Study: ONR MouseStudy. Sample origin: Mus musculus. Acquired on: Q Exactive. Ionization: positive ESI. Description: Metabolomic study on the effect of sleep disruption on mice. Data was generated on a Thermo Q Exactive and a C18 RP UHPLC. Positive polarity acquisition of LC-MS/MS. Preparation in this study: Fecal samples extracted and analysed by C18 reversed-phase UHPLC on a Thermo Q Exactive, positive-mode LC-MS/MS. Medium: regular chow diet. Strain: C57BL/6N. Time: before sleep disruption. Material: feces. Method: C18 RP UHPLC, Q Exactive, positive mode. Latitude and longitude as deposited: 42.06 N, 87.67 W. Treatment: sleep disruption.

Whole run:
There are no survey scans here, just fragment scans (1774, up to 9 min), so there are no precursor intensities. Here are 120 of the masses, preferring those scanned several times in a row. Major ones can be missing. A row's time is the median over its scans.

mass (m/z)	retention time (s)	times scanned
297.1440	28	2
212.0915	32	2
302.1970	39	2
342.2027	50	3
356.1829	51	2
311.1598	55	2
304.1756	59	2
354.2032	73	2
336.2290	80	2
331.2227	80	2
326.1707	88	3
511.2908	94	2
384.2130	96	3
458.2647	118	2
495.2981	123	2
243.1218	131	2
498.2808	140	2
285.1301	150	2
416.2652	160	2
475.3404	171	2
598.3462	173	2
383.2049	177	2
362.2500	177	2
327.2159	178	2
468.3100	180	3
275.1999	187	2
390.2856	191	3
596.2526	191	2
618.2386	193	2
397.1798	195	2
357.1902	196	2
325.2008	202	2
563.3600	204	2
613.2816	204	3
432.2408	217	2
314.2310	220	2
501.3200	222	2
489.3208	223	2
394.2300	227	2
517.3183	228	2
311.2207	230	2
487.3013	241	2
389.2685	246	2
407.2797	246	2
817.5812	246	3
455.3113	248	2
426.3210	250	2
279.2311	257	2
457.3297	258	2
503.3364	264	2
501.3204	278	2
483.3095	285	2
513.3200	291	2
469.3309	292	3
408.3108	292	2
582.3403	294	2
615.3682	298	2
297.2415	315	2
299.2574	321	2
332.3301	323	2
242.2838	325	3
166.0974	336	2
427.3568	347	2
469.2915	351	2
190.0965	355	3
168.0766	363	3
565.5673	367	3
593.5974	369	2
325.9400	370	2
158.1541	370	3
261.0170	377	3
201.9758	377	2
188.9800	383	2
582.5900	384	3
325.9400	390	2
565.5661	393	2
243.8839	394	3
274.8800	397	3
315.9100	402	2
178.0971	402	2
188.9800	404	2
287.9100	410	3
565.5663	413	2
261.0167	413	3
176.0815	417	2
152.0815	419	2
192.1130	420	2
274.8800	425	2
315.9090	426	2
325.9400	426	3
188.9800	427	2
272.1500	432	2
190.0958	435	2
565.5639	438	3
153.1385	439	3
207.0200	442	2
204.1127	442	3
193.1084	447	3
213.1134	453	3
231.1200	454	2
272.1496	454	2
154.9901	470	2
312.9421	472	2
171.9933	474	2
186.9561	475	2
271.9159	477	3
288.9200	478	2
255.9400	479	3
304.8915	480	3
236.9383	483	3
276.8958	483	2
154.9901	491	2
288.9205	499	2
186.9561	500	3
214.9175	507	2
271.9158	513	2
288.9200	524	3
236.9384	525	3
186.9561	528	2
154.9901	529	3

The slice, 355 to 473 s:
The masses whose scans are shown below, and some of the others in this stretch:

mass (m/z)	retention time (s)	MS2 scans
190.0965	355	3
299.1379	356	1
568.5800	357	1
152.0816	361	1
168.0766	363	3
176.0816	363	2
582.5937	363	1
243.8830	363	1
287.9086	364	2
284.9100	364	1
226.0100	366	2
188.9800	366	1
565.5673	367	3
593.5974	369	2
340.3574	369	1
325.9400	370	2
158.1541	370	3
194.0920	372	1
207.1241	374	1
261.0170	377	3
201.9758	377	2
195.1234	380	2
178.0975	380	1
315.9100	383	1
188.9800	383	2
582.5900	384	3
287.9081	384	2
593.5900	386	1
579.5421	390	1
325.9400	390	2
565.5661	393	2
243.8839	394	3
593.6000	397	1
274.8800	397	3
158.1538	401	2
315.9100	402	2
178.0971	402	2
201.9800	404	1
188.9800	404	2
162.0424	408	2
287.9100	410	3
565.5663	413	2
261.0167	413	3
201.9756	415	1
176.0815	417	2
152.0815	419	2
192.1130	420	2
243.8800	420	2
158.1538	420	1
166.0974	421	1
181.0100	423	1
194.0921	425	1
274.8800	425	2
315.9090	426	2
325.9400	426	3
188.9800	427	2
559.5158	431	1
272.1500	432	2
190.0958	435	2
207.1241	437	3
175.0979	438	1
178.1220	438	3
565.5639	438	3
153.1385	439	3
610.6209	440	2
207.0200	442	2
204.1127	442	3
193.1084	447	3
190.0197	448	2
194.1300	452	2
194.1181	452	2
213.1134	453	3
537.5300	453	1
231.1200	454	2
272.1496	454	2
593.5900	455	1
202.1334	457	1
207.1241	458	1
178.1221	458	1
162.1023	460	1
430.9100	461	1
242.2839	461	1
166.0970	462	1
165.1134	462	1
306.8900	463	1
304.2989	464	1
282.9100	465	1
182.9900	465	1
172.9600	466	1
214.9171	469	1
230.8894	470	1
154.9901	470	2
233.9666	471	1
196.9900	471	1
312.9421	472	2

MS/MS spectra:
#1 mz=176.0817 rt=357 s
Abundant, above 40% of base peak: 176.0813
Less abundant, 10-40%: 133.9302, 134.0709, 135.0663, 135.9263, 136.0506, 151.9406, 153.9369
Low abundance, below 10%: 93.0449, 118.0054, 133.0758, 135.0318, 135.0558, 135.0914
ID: Tentative composition C9H10N3O+.

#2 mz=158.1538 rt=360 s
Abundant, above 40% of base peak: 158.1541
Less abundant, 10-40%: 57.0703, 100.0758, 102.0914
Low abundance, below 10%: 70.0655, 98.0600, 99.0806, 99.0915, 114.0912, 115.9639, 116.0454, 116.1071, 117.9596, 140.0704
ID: Likely formula C9H19NO ([M+H]+, ion C9H20NO+).
Peaks:
  158.1541 C9H20NO+ precursor
  116.1071 C6H14NO+ (C3H6 lost)
  114.0912 C6H12NO+ (C3H8 lost)
  102.0914 C5H12NO+ (C4H8 lost)
  100.0758 C5H10NO+ (C4H10 lost)
  99.0806 C6H11O+ (C3H9N lost)
  70.0655 C4H8N+ (C5H12O lost)
  57.0703 C4H9+ (C5H11NO lost)

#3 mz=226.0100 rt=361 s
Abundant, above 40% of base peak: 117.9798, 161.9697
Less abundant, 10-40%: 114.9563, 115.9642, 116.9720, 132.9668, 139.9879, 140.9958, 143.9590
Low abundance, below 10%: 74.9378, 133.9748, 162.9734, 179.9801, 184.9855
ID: Likely inorganic or metal-containing ion.

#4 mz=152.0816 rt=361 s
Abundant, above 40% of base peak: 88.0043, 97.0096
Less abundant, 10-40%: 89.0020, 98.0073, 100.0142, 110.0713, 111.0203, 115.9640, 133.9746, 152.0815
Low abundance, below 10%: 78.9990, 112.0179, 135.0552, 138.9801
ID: Tentative composition C7H10N3O+. This scan alone may not settle the call. Some main peaks are unassigned, so the spectrum may be mixed.

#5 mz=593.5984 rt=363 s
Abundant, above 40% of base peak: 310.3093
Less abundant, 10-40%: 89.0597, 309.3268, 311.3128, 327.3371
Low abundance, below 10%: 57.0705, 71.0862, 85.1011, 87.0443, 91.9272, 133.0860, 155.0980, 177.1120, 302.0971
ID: Tentatively CCCCCCCCCCCCCCCCCC(=O)NCCNC(=O)CCCCCCCCCCCCCCCCC or a related isomer (C38H76N2O2, [M+H]+).
Peaks:
  327.3371 C20H43N2O+
  310.3093 C20H40NO+
  309.3268 C20H41N2+
  87.0443 C4H7O2+
  85.1011 C6H13+
  71.0862 C5H11+
  57.0705 C4H9+

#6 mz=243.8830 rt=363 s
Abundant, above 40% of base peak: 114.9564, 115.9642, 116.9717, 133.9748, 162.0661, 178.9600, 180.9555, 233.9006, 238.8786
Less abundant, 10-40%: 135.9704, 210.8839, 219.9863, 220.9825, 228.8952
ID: Likely inorganic or metal-containing ion.

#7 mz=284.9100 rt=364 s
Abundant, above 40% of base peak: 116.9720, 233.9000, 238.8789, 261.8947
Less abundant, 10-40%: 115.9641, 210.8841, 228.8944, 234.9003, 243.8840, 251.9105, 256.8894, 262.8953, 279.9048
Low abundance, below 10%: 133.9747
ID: Likely inorganic or metal-containing ion.

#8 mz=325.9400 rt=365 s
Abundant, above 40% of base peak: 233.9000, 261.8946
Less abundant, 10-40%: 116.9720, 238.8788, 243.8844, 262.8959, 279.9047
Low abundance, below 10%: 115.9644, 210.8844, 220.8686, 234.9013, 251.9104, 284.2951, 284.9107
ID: Likely inorganic or metal-containing ion.

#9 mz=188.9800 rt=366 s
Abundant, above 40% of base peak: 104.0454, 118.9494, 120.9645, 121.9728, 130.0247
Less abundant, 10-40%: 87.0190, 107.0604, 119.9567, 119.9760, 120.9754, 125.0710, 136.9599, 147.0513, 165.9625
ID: Likely inorganic or metal-containing ion.

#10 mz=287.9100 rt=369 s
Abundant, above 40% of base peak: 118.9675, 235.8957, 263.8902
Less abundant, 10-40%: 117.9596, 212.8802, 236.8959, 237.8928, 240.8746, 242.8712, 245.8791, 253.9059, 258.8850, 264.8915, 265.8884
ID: Likely inorganic or metal-containing ion.

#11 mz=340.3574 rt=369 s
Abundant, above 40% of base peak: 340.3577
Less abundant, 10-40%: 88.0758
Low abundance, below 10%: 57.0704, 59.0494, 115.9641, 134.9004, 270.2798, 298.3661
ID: Likely formula C22H45NO ([M+H]+, ion C22H46NO+).
Chance of each structure for C22H45NO [M+H]+:
  4-octadecylmorpholine, CCCCCCCCCCCCCCCCCCN1CCOCC1, p=7%
  N-octadecylbutanamide, CCCCCCCCCCCCCCCCCCNC(=O)CCC, p=5%
  2-methyl-N-octadecylpropanamide, CCCCCCCCCCCCCCCCCCNC(=O)C(C)C, p=5%
  something else, p=83%
Peaks:
  340.3577 C22H46NO+ precursor
  270.2798 C17H36NO+ (C5H10 lost)
  88.0758 C4H10NO+
  59.0494 C3H7O+
  57.0704 C4H9+

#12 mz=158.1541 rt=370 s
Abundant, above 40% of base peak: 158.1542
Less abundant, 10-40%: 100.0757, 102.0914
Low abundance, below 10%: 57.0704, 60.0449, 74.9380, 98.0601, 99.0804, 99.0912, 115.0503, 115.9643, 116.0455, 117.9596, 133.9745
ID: Likely formula C9H19NO ([M+H]+, ion C9H20NO+).
Peaks:
  158.1542 C9H20NO+ precursor
  102.0914 C5H12NO+ (C4H8 lost)
  100.0757 C5H10NO+ (C4H10 lost)
  99.0804 C6H11O+ (C3H9N lost)
  60.0449 C2H6NO+ (C7H14 lost)
  57.0704 C4H9+ (C5H11NO lost)

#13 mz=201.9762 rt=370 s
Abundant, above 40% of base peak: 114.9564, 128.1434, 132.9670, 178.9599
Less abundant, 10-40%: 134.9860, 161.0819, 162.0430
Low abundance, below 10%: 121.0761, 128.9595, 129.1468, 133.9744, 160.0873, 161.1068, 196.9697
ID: Likely inorganic or metal-containing ion.

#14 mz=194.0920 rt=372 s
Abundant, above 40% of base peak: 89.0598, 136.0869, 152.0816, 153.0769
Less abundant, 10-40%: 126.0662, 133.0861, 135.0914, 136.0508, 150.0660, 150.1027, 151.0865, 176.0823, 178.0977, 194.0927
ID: Likely formula C9H11N3O2 ([M+H]+, ion C9H12N3O2+).
Chance of each structure for C9H11N3O2 [M+H]+:
  CC(=O)Nc1cccc(NC(C)=O)n1, p=6%
  CC(=O)Nc1[nH]c(=O)ncc1C1CC1 (in silico), p=5%
  something else, p=89%
Peaks:
  194.0927 C9H12N3O2+ precursor
  176.0823 C9H10N3O+ (H2O lost)
  152.0816 C7H10N3O+ (C2H2O lost)
  151.0865 C8H11N2O+ (HNCO lost)
  150.1027 C8H12N3+ (CO2 lost)
  150.0660 C7H8N3O+ (C2H4O lost)
  136.0869 C7H10N3+ (C2H2O2 lost)
  136.0508 C6H6N3O+ (C3H6O lost)
  135.0914 C8H11N2+ (CHNO2 lost)
  126.0662 C5H8N3O+ (C4H4O lost)

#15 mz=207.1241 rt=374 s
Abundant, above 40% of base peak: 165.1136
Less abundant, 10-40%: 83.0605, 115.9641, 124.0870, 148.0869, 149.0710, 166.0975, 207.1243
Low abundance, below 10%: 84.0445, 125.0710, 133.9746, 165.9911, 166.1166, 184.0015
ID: Composition C10H15N4O+; not identified further.
Peaks:
  207.1243 C10H15N4O+ precursor
  166.0975 C8H12N3O+ (C2H3N lost)
  165.1136 C8H13N4+ (C2H2O lost)
  149.0710 C8H9N2O+ (C2H6N2 lost)
  148.0869 C8H10N3+ (C2H5NO lost)
  124.0870 C6H10N3+ (C4H5NO lost)
  83.0605 C4H7N2+ (C6H8N2O lost)

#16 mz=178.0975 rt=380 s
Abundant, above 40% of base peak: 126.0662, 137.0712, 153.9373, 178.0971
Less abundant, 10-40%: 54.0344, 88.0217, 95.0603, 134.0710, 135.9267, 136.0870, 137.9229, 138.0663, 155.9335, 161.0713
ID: Composition C9H12N3O+; not identified further.
Peaks:
  178.0971 C9H12N3O+ precursor
  161.0713 C9H9N2O+ (NH3 lost)
  138.0663 C6H8N3O+ (C3H4 lost)
  137.0712 C7H9N2O+ (C2H3N lost)
  136.0870 C7H10N3+ (C2H2O lost)
  134.0710 C7H8N3+ (C2H4O lost)
  126.0662 C5H8N3O+ (C4H4 lost)
  95.0603 C5H7N2+ (C4H5NO lost)
  54.0344 C3H4N+ (C6H8N2O lost)

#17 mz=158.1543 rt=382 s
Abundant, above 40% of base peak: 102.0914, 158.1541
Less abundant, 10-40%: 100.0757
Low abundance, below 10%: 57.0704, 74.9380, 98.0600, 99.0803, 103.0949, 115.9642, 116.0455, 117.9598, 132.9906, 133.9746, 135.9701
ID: Likely formula C9H19NO ([M+H]+, ion C9H20NO+).
Peaks:
  158.1541 C9H20NO+ precursor
  102.0914 C5H12NO+ (C4H8 lost)
  100.0757 C5H10NO+ (C4H10 lost)
  99.0803 C6H11O+ (C3H9N lost)
  57.0704 C4H9+ (C5H11NO lost)

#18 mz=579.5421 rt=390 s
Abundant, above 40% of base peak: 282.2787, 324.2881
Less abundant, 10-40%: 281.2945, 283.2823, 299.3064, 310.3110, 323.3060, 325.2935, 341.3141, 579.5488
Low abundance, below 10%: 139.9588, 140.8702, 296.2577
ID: Likely formula C36H70N2O3 ([M+H]+, ion C36H71N2O3+).
Chance of each structure for C36H70N2O3 [M+H]+:
  CCCCCCCCCCCCCCCC(=O)NCCN(C(C)=O)C(=O)CCCCCCCCCCCCCCC (in silico), p=22%
  something else, p=78%
Peaks:
  579.5488 C36H71N2O3+ precursor
  341.3141 C20H41N2O2+
  324.2881 C20H38NO2+
  323.3060 C20H39N2O+
  310.3110 C20H40NO+
  299.3064 C18H39N2O+
  296.2577 C18H34NO2+
  282.2787 C18H36NO+
  281.2945 C18H37N2+

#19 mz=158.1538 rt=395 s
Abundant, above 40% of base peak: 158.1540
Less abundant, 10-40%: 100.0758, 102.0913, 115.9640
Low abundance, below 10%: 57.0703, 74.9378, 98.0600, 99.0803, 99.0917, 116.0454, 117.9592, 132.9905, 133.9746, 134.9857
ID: Likely formula C9H19NO ([M+H]+, ion C9H20NO+).
Peaks:
  158.1540 C9H20NO+ precursor
  102.0913 C5H12NO+ (C4H8 lost)
  100.0758 C5H10NO+ (C4H10 lost)
  99.0803 C6H11O+ (C3H9N lost)
  57.0703 C4H9+ (C5H11NO lost)

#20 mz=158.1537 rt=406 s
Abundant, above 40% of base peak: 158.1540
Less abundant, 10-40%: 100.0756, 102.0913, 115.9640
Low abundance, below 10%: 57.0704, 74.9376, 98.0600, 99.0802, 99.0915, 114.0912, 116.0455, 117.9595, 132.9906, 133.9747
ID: Likely formula C9H19NO ([M+H]+, ion C9H20NO+).
Peaks:
  158.1540 C9H20NO+ precursor
  114.0912 C6H12NO+ (C3H8 lost)
  102.0913 C5H12NO+ (C4H8 lost)
  100.0756 C5H10NO+ (C4H10 lost)
  99.0802 C6H11O+ (C3H9N lost)
  57.0704 C4H9+ (C5H11NO lost)

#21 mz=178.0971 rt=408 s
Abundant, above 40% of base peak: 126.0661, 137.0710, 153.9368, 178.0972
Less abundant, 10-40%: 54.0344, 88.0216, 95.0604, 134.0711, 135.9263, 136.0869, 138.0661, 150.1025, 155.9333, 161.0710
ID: Composition C9H12N3O+; not identified further.
Peaks:
  178.0972 C9H12N3O+ precursor
  161.0710 C9H9N2O+ (NH3 lost)
  150.1025 C8H12N3+ (CO lost)
  138.0661 C6H8N3O+ (C3H4 lost)
  137.0710 C7H9N2O+ (C2H3N lost)
  136.0869 C7H10N3+ (C2H2O lost)
  134.0711 C7H8N3+ (C2H4O lost)
  126.0661 C5H8N3O+ (C4H4 lost)
  95.0604 C5H7N2+ (C4H5NO lost)
  54.0344 C3H4N+ (C6H8N2O lost)

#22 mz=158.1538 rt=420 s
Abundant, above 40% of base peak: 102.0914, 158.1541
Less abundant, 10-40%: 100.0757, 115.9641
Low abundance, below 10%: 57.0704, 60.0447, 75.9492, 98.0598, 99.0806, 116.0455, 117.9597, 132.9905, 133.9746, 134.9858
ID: Likely formula C9H19NO ([M+H]+, ion C9H20NO+).
Peaks:
  158.1541 C9H20NO+ precursor
  102.0914 C5H12NO+ (C4H8 lost)
  100.0757 C5H10NO+ (C4H10 lost)
  99.0806 C6H11O+ (C3H9N lost)
  60.0447 C2H6NO+ (C7H14 lost)
  57.0704 C4H9+ (C5H11NO lost)

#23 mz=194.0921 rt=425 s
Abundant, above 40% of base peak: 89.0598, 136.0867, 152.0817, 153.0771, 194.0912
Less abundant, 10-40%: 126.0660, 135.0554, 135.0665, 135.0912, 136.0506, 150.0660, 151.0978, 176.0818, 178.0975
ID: Composition C9H12N3O2+; not identified further.
Peaks:
  194.0912 C9H12N3O2+ precursor
  176.0818 C9H10N3O+ (H2O lost)
  152.0817 C7H10N3O+ (C2H2O lost)
  150.0660 C7H8N3O+ (C2H4O lost)
  136.0867 C7H10N3+ (C2H2O2 lost)
  136.0506 C6H6N3O+ (C3H6O lost)
  135.0912 C8H11N2+ (CHNO2 lost)
  135.0554 C7H7N2O+ (C2H5NO lost)
  126.0660 C5H8N3O+ (C4H4O lost)

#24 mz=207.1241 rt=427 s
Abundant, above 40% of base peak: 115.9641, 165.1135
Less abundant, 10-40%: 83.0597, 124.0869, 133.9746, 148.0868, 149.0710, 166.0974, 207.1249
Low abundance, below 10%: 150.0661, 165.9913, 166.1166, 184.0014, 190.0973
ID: Composition C10H15N4O+; not identified further.
Peaks:
  207.1249 C10H15N4O+ precursor
  190.0973 C10H12N3O+ (NH3 lost)
  166.0974 C8H12N3O+ (C2H3N lost)
  165.1135 C8H13N4+ (C2H2O lost)
  150.0661 C7H8N3O+ (C3H7N lost)
  149.0710 C8H9N2O+ (C2H6N2 lost)
  148.0868 C8H10N3+ (C2H5NO lost)
  124.0869 C6H10N3+ (C4H5NO lost)
  83.0597 C4H7N2+ (C6H8N2O lost)

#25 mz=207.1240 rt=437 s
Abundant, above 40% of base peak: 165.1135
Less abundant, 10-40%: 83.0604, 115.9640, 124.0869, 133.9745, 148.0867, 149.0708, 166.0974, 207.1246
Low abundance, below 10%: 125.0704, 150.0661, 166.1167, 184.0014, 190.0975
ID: Composition C10H15N4O+; not identified further.
Peaks:
  207.1246 C10H15N4O+ precursor
  190.0975 C10H12N3O+ (NH3 lost)
  166.0974 C8H12N3O+ (C2H3N lost)
  165.1135 C8H13N4+ (C2H2O lost)
  150.0661 C7H8N3O+ (C3H7N lost)
  149.0708 C8H9N2O+ (C2H6N2 lost)
  148.0867 C8H10N3+ (C2H5NO lost)
  125.0704 C6H9N2O+ (C4H6N2 lost)
  124.0869 C6H10N3+ (C4H5NO lost)
  83.0604 C4H7N2+ (C6H8N2O lost)

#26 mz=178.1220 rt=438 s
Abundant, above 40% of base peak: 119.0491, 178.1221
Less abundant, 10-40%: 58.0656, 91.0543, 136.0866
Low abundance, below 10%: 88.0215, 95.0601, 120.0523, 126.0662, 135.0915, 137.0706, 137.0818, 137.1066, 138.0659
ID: Composition C11H16NO+; not identified further.
Chance of each structure for C11H16NO [M]+:
  (2-formylphenyl)methyl-trimethylazanium, C[N+](C)(C)Cc1ccccc1C=O, p=8%
  (3-formylphenyl)methyl-trimethylazanium, C[N+](C)(C)Cc1cccc(C=O)c1, p=5%
  something else, p=87%
Peaks:
  178.1221 C11H16NO+ precursor
  119.0491 C8H7O+ (C3H9N lost)
  91.0543 C7H7+ (C4H9NO lost)
  58.0656 C3H8N+ (C8H8O lost)

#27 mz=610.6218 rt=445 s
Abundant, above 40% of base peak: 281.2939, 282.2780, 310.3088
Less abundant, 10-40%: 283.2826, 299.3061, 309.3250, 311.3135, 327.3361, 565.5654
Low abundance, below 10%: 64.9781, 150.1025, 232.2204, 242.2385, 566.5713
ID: Composition C38H80N3O2+; not identified further. Another ion of the same compound would help confirm this.
Peaks:
  565.5654 C36H73N2O2+ (C2H7N lost)
  327.3361 C20H43N2O+
  310.3088 C20H40NO+
  309.3250 C20H41N2+
  299.3061 C18H39N2O+
  282.2780 C18H36NO+
  281.2939 C18H37N2+

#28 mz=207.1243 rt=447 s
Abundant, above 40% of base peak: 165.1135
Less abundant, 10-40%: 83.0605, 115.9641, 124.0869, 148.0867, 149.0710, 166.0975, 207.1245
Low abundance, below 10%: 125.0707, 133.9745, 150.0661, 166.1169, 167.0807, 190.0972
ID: Composition C10H15N4O+; not identified further.
Peaks:
  207.1245 C10H15N4O+ precursor
  190.0972 C10H12N3O+ (NH3 lost)
  166.0975 C8H12N3O+ (C2H3N lost)
  165.1135 C8H13N4+ (C2H2O lost)
  150.0661 C7H8N3O+ (C3H7N lost)
  149.0710 C8H9N2O+ (C2H6N2 lost)
  148.0867 C8H10N3+ (C2H5NO lost)
  125.0707 C6H9N2O+ (C4H6N2 lost)
  124.0869 C6H10N3+ (C4H5NO lost)
  83.0605 C4H7N2+ (C6H8N2O lost)

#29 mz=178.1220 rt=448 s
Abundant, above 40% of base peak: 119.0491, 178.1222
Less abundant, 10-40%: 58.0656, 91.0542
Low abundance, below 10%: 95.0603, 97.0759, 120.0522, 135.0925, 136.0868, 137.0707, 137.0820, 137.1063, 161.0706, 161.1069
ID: Composition C11H16NO+; not identified further.
Chance of each structure for C11H16NO [M]+:
  (2-formylphenyl)methyl-trimethylazanium, C[N+](C)(C)Cc1ccccc1C=O, p=8%
  (3-formylphenyl)methyl-trimethylazanium, C[N+](C)(C)Cc1cccc(C=O)c1, p=5%
  something else, p=87%
Peaks:
  178.1222 C11H16NO+ precursor
  119.0491 C8H7O+ (C3H9N lost)
  91.0542 C7H7+ (C4H9NO lost)
  58.0656 C3H8N+ (C8H8O lost)

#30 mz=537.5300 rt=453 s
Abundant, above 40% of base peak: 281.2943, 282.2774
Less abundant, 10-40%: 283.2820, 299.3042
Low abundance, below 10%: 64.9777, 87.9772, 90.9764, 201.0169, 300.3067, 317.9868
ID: Tentative composition C34H69N2O2+. This scan alone may not settle the call.
Chance of each structure for C34H68N2O2 [M+H]+:
  N-[2-(hexadecanoylamino)ethyl]hexadecanamide, CCCCCCCCCCCCCCCC(=O)NCCNC(=O)CCCCCCCCCCCCCCC, p=38%
  something else, p=62%
Peaks:
  299.3042 C18H39N2O+
  282.2774 C18H36NO+
  281.2943 C18H37N2+

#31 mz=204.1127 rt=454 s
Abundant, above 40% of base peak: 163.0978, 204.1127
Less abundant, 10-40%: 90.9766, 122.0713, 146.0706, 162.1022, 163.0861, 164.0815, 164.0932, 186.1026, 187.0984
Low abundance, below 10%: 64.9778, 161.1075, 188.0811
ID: Tentative composition C11H14N3O+.
Peaks:
  204.1127 C11H14N3O+ precursor
  188.0811 C10H10N3O+ (CH4 lost)
  186.1026 C11H12N3+ (H2O lost)
  164.0815 C8H10N3O+ (C3H4 lost)
  163.0861 C9H11N2O+ (C2H3N lost)
  162.1022 C9H12N3+ (C2H2O lost)
  161.1075 C10H13N2+ (HNCO lost)
  146.0706 C8H8N3+ (C3H6O lost)
  122.0713 C6H8N3+ (C5H6O lost)

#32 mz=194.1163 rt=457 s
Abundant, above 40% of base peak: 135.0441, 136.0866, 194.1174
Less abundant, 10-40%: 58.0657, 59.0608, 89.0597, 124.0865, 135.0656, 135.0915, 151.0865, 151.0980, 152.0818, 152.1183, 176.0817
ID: Composition C11H16NO2+; not identified further.
Chance of each structure:
  (3-carboxyphenyl)methyl-trimethylazanium, C[N+](C)(C)Cc1cccc(C(=O)O)c1 as [M]+, p=11%
  1,3-Benzodioxolylbutanamine, CCC(N)Cc1ccc2c(c1)OCO2 as [M+H]+, p=5%
  (4-carboxyphenyl)methyl-trimethylazanium, C[N+](C)(C)Cc1ccc(C(=O)O)cc1 as [M]+, p=4%
  something else, p=80%
Peaks:
  194.1174 C11H16NO2+ precursor
  135.0441 C8H7O2+ (C3H9N lost)
  58.0657 C3H8N+ (C8H8O2 lost)

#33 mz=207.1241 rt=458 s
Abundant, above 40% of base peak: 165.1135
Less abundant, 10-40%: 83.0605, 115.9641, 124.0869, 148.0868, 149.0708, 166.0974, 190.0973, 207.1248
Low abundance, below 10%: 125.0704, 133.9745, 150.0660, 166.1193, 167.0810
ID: Composition C10H15N4O+; not identified further.
Peaks:
  207.1248 C10H15N4O+ precursor
  190.0973 C10H12N3O+ (NH3 lost)
  166.0974 C8H12N3O+ (C2H3N lost)
  165.1135 C8H13N4+ (C2H2O lost)
  150.0660 C7H8N3O+ (C3H7N lost)
  149.0708 C8H9N2O+ (C2H6N2 lost)
  148.0868 C8H10N3+ (C2H5NO lost)
  125.0704 C6H9N2O+ (C4H6N2 lost)
  124.0869 C6H10N3+ (C4H5NO lost)
  83.0605 C4H7N2+ (C6H8N2O lost)

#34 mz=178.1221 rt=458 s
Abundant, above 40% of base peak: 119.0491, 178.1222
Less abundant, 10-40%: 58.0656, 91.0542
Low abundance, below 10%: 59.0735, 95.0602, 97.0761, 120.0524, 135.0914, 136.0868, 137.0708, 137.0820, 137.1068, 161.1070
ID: Composition C11H16NO+; not identified further.
Chance of each structure for C11H16NO [M]+:
  (2-formylphenyl)methyl-trimethylazanium, C[N+](C)(C)Cc1ccccc1C=O, p=8%
  (3-formylphenyl)methyl-trimethylazanium, C[N+](C)(C)Cc1cccc(C=O)c1, p=5%
  something else, p=87%
Peaks:
  178.1222 C11H16NO+ precursor
  119.0491 C8H7O+ (C3H9N lost)
  91.0542 C7H7+ (C4H9NO lost)
  58.0656 C3H8N+ (C8H8O lost)

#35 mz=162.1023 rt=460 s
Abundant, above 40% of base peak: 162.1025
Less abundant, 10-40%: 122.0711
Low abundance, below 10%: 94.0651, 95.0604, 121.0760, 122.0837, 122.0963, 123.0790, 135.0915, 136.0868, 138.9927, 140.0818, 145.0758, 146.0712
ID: Composition C9H12N3+; not identified further.
Peaks:
  162.1025 C9H12N3+ precursor
  146.0712 C8H8N3+ (CH4 lost)
  145.0758 C9H9N2+ (NH3 lost)
  136.0868 C7H10N3+ (C2H2 lost)
  135.0915 C8H11N2+ (HCN lost)
  122.0963 C8H12N+ (CN2 lost)
  122.0711 C6H8N3+ (C3H4 lost)
  121.0760 C7H9N2+ (C2H3N lost)
  95.0604 C5H7N2+ (C4H5N lost)
  94.0651 C6H8N+ (C3H4N2 lost)

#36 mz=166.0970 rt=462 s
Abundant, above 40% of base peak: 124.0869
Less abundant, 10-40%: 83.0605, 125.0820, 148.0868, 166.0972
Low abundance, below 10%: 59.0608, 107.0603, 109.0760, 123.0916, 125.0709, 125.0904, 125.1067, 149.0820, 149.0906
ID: Composition C8H12N3O+; not identified further.
Peaks:
  166.0972 C8H12N3O+ precursor
  148.0868 C8H10N3+ (H2O lost)
  125.0709 C6H9N2O+ (C2H3N lost)
  124.0869 C6H10N3+ (C2H2O lost)
  107.0603 C6H7N2+ (C2H5NO lost)
  83.0605 C4H7N2+ (C4H5NO lost)
  59.0608 C2H7N2+ (C6H5NO lost)

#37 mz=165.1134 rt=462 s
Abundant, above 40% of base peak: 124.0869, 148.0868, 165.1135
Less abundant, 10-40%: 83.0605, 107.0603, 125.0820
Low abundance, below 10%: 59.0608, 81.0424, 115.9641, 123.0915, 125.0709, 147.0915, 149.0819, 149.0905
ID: Composition C8H13N4+; not identified further.
Peaks:
  165.1135 C8H13N4+ precursor
  148.0868 C8H10N3+ (NH3 lost)
  125.0820 C5H9N4+ (C3H4 lost)
  124.0869 C6H10N3+ (C2H3N lost)
  123.0915 C7H11N2+ (CH2N2 lost)
  107.0603 C6H7N2+ (C2H6N2 lost)
  83.0605 C4H7N2+ (C4H6N2 lost)
  59.0608 C2H7N2+ (C6H6N2 lost)

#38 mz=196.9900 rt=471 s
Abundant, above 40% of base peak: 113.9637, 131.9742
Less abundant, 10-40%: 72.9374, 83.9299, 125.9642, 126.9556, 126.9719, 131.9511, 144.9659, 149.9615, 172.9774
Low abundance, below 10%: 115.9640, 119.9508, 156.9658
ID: Likely inorganic or metal-containing ion.

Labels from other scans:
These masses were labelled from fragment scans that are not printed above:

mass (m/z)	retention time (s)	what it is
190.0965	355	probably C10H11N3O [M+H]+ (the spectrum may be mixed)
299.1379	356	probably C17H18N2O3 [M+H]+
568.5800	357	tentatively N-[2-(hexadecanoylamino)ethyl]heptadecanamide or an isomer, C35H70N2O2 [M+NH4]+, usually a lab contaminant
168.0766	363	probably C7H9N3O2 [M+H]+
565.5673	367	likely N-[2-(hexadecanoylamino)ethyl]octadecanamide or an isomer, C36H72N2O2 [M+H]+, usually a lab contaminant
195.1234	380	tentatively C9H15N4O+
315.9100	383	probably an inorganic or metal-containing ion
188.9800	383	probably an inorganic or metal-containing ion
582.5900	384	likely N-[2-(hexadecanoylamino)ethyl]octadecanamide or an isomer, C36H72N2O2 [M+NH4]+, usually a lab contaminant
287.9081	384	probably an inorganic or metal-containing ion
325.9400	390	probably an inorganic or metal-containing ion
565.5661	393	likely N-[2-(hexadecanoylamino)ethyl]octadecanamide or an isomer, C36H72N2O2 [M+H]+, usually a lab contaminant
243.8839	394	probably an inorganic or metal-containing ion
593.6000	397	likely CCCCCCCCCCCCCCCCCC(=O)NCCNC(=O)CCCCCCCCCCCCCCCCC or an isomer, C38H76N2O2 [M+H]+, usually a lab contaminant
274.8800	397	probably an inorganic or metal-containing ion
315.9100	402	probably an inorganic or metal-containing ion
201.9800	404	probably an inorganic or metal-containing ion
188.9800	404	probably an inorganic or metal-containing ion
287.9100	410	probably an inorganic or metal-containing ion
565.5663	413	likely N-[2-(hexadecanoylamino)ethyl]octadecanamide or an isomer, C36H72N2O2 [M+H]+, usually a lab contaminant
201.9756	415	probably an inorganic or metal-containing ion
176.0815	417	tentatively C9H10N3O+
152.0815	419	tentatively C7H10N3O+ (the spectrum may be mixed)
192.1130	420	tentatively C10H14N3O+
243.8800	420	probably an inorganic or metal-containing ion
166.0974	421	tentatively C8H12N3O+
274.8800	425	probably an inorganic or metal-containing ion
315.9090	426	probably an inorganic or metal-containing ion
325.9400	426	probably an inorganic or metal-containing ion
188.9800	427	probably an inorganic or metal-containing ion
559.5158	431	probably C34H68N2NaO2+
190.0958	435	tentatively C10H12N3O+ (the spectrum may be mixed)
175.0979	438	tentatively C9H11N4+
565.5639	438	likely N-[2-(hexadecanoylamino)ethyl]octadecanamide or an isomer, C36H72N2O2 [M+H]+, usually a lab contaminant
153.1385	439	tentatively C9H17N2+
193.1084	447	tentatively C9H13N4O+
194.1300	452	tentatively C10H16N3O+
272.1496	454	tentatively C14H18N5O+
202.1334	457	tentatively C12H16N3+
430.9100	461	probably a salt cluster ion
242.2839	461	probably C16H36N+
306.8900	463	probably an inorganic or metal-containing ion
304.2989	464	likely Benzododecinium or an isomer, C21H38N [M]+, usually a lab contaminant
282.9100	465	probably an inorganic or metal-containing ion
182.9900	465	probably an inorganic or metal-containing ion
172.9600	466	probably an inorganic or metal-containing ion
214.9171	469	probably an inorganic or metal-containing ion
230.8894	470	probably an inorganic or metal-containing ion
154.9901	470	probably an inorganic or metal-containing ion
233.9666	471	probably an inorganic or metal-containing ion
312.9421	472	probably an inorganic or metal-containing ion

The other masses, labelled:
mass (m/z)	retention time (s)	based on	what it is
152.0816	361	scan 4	tentatively C7H10N3O+ (the spectrum may be mixed)
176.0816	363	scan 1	tentatively C9H10N3O+
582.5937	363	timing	probably [M+NH4]+ of the molecule that gives 565.5673 (likely N-[2-(hexadecanoylamino)ethyl]octadecanamide or an isomer), usually a lab contaminant
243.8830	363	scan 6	probably an inorganic or metal-containing ion
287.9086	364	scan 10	probably an inorganic or metal-containing ion
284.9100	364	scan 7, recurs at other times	probably an inorganic or metal-containing ion (perhaps background, or a peak's tail)
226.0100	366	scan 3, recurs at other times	probably an inorganic or metal-containing ion (perhaps background, or a peak's tail)
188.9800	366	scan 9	probably an inorganic or metal-containing ion
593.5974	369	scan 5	tentatively CCCCCCCCCCCCCCCCCC(=O)NCCNC(=O)CCCCCCCCCCCCCCCCC or an isomer, C38H76N2O2 [M+H]+, usually a lab contaminant
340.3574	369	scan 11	probably C22H45NO [M+H]+
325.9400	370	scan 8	probably an inorganic or metal-containing ion
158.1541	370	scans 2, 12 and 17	probably C9H19NO [M+H]+
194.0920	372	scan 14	probably C9H11N3O2 [M+H]+
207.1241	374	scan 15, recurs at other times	C10H15N4O+ (perhaps background, or a peak's tail)
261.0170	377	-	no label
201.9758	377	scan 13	probably an inorganic or metal-containing ion
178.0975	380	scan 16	C9H12N3O+
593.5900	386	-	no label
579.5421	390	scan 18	probably C36H70N2O3 [M+H]+
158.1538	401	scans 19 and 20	probably C9H19NO [M+H]+
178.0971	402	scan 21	C9H12N3O+
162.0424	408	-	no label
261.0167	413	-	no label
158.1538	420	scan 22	probably C9H19NO [M+H]+
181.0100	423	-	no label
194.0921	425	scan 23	C9H12N3O2+
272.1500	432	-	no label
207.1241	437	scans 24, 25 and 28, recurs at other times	C10H15N4O+ (perhaps background, or a peak's tail)
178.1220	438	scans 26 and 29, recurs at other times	C11H16NO+ (perhaps background, or a peak's tail)
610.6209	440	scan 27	probably C38H80N3O2+
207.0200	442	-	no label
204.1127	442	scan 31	tentatively C11H14N3O+
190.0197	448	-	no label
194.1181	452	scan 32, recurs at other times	C11H16NO2+ (perhaps background, or a peak's tail)
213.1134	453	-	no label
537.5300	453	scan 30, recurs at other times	tentatively C34H69N2O2+ (perhaps background, or a peak's tail)
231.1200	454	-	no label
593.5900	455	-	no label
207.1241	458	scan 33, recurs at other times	C10H15N4O+ (perhaps background, or a peak's tail)
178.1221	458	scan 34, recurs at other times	C11H16NO+ (perhaps background, or a peak's tail)
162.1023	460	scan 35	C9H12N3+
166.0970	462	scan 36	C8H12N3O+
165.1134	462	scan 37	C8H13N4+
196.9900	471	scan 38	probably an inorganic or metal-containing ion

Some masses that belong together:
- At 367 s, 2 masses probably come from one molecule, likely N-[2-(hexadecanoylamino)ethyl]octadecanamide or an isomer (C36H72N2O2), usually a lab contaminant: 565.5673 [M+H]+ and 582.5937 [M+NH4]+.